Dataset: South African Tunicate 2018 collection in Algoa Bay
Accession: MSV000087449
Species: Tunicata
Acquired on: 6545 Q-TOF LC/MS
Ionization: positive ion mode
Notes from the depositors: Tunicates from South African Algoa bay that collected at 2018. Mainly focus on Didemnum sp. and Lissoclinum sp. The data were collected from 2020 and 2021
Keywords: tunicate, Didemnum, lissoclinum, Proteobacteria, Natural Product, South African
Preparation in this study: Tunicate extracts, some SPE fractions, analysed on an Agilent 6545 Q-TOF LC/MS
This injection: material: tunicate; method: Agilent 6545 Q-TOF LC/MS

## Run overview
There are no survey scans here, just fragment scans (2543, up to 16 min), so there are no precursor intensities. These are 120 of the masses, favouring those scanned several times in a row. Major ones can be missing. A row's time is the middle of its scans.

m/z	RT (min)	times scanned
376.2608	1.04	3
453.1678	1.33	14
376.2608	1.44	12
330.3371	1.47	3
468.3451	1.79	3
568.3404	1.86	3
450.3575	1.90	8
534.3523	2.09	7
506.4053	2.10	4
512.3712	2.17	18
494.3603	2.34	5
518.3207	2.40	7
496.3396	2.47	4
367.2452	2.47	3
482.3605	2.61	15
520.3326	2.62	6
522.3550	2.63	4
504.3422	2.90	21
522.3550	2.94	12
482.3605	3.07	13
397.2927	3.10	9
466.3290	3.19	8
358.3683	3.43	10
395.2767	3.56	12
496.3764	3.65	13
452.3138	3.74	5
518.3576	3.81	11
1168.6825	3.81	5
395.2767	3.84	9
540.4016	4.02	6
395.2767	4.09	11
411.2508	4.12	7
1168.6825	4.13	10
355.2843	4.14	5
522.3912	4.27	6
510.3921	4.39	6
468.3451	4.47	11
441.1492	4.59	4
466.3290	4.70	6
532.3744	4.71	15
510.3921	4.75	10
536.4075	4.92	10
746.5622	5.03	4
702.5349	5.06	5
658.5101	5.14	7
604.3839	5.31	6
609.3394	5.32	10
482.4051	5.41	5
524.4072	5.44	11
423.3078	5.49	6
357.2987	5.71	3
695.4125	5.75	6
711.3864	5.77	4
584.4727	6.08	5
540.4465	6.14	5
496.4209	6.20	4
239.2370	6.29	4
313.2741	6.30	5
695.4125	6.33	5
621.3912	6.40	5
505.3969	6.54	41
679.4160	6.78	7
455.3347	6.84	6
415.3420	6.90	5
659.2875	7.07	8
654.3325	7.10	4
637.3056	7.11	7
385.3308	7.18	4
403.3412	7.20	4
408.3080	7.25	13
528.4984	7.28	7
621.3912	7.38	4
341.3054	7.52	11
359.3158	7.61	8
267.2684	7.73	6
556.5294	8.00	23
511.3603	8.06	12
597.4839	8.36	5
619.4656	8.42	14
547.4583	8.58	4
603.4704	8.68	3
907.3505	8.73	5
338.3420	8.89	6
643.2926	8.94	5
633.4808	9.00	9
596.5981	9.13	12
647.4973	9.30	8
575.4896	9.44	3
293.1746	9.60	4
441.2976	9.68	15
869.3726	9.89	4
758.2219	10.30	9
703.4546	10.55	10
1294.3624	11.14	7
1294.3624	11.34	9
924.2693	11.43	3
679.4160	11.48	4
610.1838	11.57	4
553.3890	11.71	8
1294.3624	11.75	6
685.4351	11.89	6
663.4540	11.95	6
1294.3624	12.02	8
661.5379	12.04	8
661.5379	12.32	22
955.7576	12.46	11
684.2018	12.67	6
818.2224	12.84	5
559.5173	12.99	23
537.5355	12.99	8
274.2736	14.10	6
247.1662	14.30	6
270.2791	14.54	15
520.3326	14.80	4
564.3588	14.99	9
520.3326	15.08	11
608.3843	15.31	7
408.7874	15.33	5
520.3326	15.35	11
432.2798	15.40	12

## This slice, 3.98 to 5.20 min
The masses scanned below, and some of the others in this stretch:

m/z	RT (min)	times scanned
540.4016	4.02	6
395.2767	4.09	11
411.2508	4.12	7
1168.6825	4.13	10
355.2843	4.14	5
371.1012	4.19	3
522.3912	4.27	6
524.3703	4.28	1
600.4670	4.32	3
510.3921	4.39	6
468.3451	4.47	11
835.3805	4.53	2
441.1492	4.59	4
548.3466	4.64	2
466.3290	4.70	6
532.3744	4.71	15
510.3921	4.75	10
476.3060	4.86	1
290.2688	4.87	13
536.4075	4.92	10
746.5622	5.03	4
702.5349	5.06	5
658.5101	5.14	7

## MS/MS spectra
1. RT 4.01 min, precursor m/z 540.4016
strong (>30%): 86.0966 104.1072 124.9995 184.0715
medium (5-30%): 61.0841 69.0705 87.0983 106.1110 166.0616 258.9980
C27H59NO7P+; most likely C27H58NO7P as [M+H]+. No structure assigned. Likely class: Glycerophospholipids.
Peak formulas, by exact mass: 69.0705 C5H9+; 86.0966 C5H12N+; 104.1072 C5H14NO+; 124.9995 C2H6O4P+; 166.0616 C5H13NO3P+

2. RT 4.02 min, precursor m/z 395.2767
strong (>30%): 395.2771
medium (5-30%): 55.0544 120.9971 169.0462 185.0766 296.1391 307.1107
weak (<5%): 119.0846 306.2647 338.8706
By mass alone: 55.0544 C4H7+. No confident formula. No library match.

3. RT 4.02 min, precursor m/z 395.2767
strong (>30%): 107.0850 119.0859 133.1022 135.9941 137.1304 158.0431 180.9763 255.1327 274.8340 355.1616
By mass alone: 107.0850 C8H11+. No confident formula. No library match.

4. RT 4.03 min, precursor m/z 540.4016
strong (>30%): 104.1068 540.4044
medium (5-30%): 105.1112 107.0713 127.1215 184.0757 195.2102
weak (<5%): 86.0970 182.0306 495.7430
C27H59NO7P+; most likely C27H58NO7P as [M+H]+. No structure assigned. Likely class: Glycerophospholipids.
Possible structures for C27H58NO7P [M+H]+ (probability): 0.12 CCCCCCCCCCCCCCCCC(COCC(O)COP(=O)([O-])OCC[N+](C)(C)C)OC (in silico); 0.04 CCCCCCCCCCCCCCCCCC(O)COCC(O)COP(=O)([O-])OCC[N+](C)(C)C (in silico); 0.84 other
Peak formulas, by exact mass: 86.0970 C5H12N+; 104.1068 C5H14NO+; 195.2102 C14H27+; 540.4044 C27H59NO7P+ precursor

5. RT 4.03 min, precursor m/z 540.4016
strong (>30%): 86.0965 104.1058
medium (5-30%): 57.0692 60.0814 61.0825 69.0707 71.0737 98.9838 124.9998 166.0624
C27H59NO7P+; most likely C27H58NO7P as [M+H]+. No structure assigned. Likely class: Glycerophospholipids.
Peak formulas, by exact mass: 57.0692 C4H9+; 60.0814 C3H10N+; 69.0707 C5H9+; 86.0965 C5H12N+; 98.9838 H4O4P+; 124.9998 C2H6O4P+; 166.0624 C5H13NO3P+

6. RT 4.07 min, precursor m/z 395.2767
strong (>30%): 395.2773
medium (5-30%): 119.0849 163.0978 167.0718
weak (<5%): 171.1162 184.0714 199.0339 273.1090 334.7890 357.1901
By mass alone: 171.1162 C13H15+, 163.0978 C8H11N4+, 119.0849 C9H11+. No confident formula. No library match.

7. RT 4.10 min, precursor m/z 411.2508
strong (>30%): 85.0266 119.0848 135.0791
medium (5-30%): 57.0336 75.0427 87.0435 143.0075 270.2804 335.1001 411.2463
Tentative composition C24H36NaO4+. This scan alone may not settle the call.
Peak formulas, by exact mass: 57.0336 C3H5O+; 85.0266 C2H6NaO2+; 87.0435 C4H7O2+; 119.0848 C9H11+; 411.2463 C24H36NaO4+ precursor

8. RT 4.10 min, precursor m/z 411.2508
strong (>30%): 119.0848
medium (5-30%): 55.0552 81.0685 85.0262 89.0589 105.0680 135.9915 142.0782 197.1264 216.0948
Tentative composition C24H36NaO4+. This scan alone may not settle the call.
Peak formulas, by exact mass: 85.0262 C2H6NaO2+; 119.0848 C9H11+; 142.0782 C11H10+•

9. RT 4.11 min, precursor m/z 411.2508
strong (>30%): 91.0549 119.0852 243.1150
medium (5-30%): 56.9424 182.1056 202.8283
Tentative composition C24H36NaO4+. This scan alone may not settle the call.
Peak formulas, by exact mass: 91.0549 C7H7+; 119.0852 C9H11+

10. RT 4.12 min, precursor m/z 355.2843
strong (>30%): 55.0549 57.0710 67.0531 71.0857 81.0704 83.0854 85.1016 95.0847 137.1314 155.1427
The ion is C21H39O4+. This scan alone may not settle the call.
Peak formulas, by exact mass: 55.0549 C4H7+; 67.0531 C5H7+; 71.0857 C5H11+; 81.0704 C6H9+; 83.0854 C6H11+; 85.1016 C6H13+; 95.0847 C7H11+; 137.1314 C10H17+; 155.1427 C10H19O+

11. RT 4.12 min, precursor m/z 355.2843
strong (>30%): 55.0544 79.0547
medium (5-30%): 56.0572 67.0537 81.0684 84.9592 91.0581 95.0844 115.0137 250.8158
C21H39O4+; most likely C21H38O4 as [M+H]+. No structure assigned.
Peak formulas, by exact mass: 55.0544 C4H7+; 67.0537 C5H7+; 79.0547 C6H7+; 95.0844 C7H11+

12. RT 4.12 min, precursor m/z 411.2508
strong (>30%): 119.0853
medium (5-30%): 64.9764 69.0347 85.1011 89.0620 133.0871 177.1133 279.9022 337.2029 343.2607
Tentative composition C24H36NaO4+. This scan alone may not settle the call.
Peak formulas, by exact mass: 85.1011 C6H13+; 119.0853 C9H11+

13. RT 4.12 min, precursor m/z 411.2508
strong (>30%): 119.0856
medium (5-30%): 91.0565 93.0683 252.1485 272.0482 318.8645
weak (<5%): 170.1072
Tentative composition C24H36NaO4+.
Peak formulas, by exact mass: 119.0856 C9H11+; 252.1485 C16H21NaO+•

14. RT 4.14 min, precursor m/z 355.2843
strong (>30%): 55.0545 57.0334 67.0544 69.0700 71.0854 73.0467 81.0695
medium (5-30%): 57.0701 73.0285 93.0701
Likely the lipid MG 18:2 (C21H38O4, [M+H]+).
Peak formulas, by exact mass: 55.0545 C4H7+; 57.0334 C3H5O+; 57.0701 C4H9+; 67.0544 C5H7+; 69.0700 C5H9+; 71.0854 C5H11+; 73.0285 C3H5O2+; 81.0695 C6H9+; 93.0701 C7H9+

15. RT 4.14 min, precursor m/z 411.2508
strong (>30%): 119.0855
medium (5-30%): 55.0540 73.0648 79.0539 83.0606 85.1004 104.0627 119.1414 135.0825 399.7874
Tentative composition C24H36NaO4+. This scan alone may not settle the call.
Peak formulas, by exact mass: 55.0540 C4H7+; 73.0648 C4H9O+; 79.0539 C6H7+; 85.1004 C6H13+; 104.0627 C8H8+•; 119.0855 C9H11+

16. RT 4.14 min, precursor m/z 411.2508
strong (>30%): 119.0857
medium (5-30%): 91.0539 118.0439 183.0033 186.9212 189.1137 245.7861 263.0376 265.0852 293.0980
Tentative composition C24H36NaO4+. This scan alone may not settle the call.
Peak formulas, by exact mass: 91.0539 C7H7+; 119.0857 C9H11+

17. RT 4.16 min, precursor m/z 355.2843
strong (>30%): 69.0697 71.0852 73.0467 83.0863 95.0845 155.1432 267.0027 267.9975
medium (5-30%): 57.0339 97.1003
The ion is C21H39O4+.

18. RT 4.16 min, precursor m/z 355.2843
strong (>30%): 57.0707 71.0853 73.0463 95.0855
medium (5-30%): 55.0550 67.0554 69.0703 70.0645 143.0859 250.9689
By mass alone: 95.0855 C7H11+, 71.0853 C5H11+, 70.0645 C4H8N+. No confident formula. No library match.

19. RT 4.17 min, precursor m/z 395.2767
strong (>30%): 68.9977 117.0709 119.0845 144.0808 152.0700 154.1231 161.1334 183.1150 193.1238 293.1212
By mass alone: 152.0700 C8H10NO2+, 144.0808 C10H10N+. No confident formula. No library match.

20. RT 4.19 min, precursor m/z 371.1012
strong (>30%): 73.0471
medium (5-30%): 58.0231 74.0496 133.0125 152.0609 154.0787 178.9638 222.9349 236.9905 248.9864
Reads as siloxane background ion.

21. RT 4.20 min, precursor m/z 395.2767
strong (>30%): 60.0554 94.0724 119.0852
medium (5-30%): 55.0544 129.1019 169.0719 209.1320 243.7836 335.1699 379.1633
By mass alone: 169.0719 C6H9N4O2+, 129.1019 C6H13N2O+, 119.0852 C9H11+, 55.0544 C4H7+. No confident formula. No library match.

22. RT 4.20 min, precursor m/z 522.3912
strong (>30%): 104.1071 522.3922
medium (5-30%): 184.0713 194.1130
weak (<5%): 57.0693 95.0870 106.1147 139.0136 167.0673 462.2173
Likely the lipid LPC O-19:1 (C27H56NO6P, [M+H]+). This scan alone may not settle the call.
Peak formulas, by exact mass: 104.1071 C5H14NO+; 522.3922 C27H57NO6P+ precursor

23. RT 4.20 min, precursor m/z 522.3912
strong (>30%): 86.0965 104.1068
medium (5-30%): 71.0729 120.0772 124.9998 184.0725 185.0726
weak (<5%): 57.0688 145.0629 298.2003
[M+H]+ of LPC O-19:1, C27H56NO6P.
Peak formulas, by exact mass: 86.0965 C5H12N+; 104.1068 C5H14NO+; 124.9998 C2H6O4P+; 184.0725 C5H15NO4P+

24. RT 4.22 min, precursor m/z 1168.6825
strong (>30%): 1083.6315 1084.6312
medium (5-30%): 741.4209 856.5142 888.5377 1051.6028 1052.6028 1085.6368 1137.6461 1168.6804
No confident formula. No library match.

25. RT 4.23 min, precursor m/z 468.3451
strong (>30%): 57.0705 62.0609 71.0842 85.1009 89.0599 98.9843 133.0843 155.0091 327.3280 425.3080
Tentative composition C23H51NO6P+. Possibly formed in the source.

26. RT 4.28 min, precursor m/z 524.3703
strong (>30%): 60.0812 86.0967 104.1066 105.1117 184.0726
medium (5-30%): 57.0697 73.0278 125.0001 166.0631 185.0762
Lipid: LPC 18:0 (C26H54NO7P, [M+H]+).
Peak formulas, by exact mass: 57.0697 C4H9+; 60.0812 C3H10N+; 73.0278 C3H5O2+; 86.0967 C5H12N+; 104.1066 C5H14NO+; 125.0001 C2H6O4P+; 166.0631 C5H13NO3P+; 184.0726 C5H15NO4P+

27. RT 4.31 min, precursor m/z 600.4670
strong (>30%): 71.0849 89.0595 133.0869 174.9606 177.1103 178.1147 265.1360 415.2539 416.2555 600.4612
The ion is C30H66NO10+.

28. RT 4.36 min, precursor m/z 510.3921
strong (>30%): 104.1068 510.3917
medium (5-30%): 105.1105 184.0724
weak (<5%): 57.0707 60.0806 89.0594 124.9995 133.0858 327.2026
C26H57NO6P+; most likely C26H56NO6P as [M+H]+. No structure assigned. Likely class: Glycerophospholipids.
Peak formulas, by exact mass: 57.0707 C4H9+; 104.1068 C5H14NO+; 184.0724 C5H15NO4P+; 510.3917 C26H57NO6P+ precursor

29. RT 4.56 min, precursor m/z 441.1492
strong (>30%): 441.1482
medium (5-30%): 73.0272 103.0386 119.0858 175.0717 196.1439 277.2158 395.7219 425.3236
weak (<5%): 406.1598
By mass alone: 119.0858 C9H11+, 103.0386 C4H7O3+. No confident formula. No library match.

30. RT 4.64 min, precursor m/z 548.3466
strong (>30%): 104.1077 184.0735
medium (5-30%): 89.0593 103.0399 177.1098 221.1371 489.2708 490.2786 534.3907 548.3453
By mass alone: 89.0593 C4H9O2+. Often a marker: 89.0593 (polyethylene glycol unit); isomers are possible. No confident formula. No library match.

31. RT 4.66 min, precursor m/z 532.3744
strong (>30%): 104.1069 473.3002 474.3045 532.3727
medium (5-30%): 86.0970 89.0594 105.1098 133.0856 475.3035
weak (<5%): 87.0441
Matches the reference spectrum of LPC O-18:0: C26H56NO6P, ion [M+Na]+. Compound class: ether lysophosphatidylcholine.
Peak formulas, by exact mass: 86.0970 C5H12N+; 104.1069 C5H14NO+; 473.3002 C23H47NaO6P+ loss of C3H9N; 532.3727 C26H56NNaO6P+ precursor

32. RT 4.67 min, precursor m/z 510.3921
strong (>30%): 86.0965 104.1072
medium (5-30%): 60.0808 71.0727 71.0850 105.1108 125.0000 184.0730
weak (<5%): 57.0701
Elutes with scan 31, and the two masses fit one molecule, C26H56NO6P, as [M+Na]+ there and [M+H]+ here. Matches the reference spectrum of LPC O-18:0: C26H56NO6P, ion [M+H]+. Belongs to ether lysophosphatidylcholine.
Peak formulas, by exact mass: 57.0701 C4H9+; 60.0808 C3H10N+; 71.0850 C5H11+; 86.0965 C5H12N+; 104.1072 C5H14NO+; 125.0000 C2H6O4P+; 184.0730 C5H15NO4P+

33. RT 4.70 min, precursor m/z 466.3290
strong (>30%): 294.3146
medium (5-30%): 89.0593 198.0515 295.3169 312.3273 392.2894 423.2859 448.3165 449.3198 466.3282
C23H49NO6P+; most likely C23H48NO6P as [M+H]+. No structure assigned. Likely class: Glycerophospholipids.
Possible structures for C23H48NO6P [M+H]+ (probability): 0.09 CCCCCCCCC=CCCCCCCCCNCCOP(=O)(O)OCC(O)CO (in silico); 0.91 other
Peak formulas, by exact mass: 198.0515 C5H13NO5P+; 294.3146 C20H40N+ loss of C3H9O6P; 423.2859 C21H44O6P+ loss of C2H5N; 466.3282 C23H49NO6P+ precursor

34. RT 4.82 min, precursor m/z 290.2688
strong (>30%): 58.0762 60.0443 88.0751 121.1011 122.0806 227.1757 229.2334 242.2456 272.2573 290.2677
C16H36NO3+; most likely C16H35NO3 as [M+H]+. No structure assigned.

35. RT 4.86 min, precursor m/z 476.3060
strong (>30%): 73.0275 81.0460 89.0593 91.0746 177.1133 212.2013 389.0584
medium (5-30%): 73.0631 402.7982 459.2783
Tentative composition C20H46NO11+.
Peak formulas, by exact mass: 73.0275 C3H5O2+; 89.0593 C4H9O2+; 91.0746 C4H11O2+; 212.2013 C13H26NO+; 459.2783 C20H43O11+ loss of NH3

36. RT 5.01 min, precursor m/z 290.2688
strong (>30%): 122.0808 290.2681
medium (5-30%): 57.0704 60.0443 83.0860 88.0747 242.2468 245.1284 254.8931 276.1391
Tentative composition C16H36NO3+.
Possible structures for C16H32O3 [M+NH4]+ (probability): 0.25 hydroxyhexadecanoate, CCCCCCCCCCCCCCC(O)C(=O)O; 0.75 other
Peak formulas, by exact mass: 57.0704 C4H9+; 60.0443 C2H6NO+; 83.0860 C6H11+; 88.0747 C4H10NO+; 122.0808 C4H12NO3+ loss of C12H24; 242.2468 C15H32NO+ loss of CH4O2; 290.2681 C16H36NO3+ precursor

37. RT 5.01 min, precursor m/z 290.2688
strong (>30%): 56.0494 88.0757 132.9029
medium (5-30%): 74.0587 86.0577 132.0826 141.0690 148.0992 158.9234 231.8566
The ion is C16H36NO3+.
Peak formulas, by exact mass: 56.0494 C3H6N+; 88.0757 C4H10NO+

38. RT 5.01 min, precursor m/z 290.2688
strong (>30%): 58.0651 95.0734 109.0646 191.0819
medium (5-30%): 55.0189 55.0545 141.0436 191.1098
The ion is C16H36NO3+. Likely class: Organonitrogen compounds. This scan alone may not settle the call.
Possible structures for C16H36NO3 [M]+ (probability): 0.29 dodecyl-hydroxy-bis(2-hydroxyethyl)azanium, CCCCCCCCCCCC[N+](O)(CCO)CCO; 0.71 other
Peak formulas, by exact mass: 55.0545 C4H7+; 58.0651 C3H8N+; 109.0646 C7H9O+

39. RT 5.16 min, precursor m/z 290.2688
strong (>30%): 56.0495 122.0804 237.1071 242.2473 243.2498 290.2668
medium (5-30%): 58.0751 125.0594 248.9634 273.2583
The ion is C16H36NO3+. This scan alone may not settle the call.

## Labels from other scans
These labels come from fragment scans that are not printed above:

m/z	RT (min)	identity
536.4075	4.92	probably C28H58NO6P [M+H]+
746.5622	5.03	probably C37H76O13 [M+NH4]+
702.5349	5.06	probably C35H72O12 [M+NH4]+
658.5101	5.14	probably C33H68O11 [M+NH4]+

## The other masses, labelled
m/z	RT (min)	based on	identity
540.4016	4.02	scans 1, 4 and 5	probably C27H58NO7P [M+H]+
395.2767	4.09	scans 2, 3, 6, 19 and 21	unknown
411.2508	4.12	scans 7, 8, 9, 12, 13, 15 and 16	tentatively C24H36NaO4+
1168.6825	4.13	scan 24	unknown
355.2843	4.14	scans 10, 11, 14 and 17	likely MG 18:2, C21H38O4 [M+H]+
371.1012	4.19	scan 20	probably a siloxane background ion
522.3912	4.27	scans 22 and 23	likely LPC O-19:1, C27H56NO6P [M+H]+
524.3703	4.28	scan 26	LPC 18:0, C26H54NO7P [M+H]+
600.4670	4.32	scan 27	probably C30H66NO10+
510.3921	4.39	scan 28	probably C26H56NO6P [M+H]+
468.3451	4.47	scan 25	tentatively C23H51NO6P+
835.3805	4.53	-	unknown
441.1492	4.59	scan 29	unknown
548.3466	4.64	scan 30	unknown
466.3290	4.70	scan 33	probably C23H48NO6P [M+H]+
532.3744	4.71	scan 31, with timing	probably [M+Na]+ of the molecule that gives 510.3921 (putatively LPC O-18:0)
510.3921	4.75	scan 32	putatively LPC O-18:0, C26H56NO6P [M+H]+
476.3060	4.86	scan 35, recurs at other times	tentatively C20H46NO11+ (perhaps background, or a peak's tail)
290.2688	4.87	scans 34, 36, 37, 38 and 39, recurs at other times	probably C16H35NO3 [M+H]+ (perhaps background, or a peak's tail)

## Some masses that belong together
- At 4.75 min, 2 masses probably come from one molecule, putatively LPC O-18:0 (C26H56NO6P): 510.3921 [M+H]+ and 532.3744 [M+Na]+.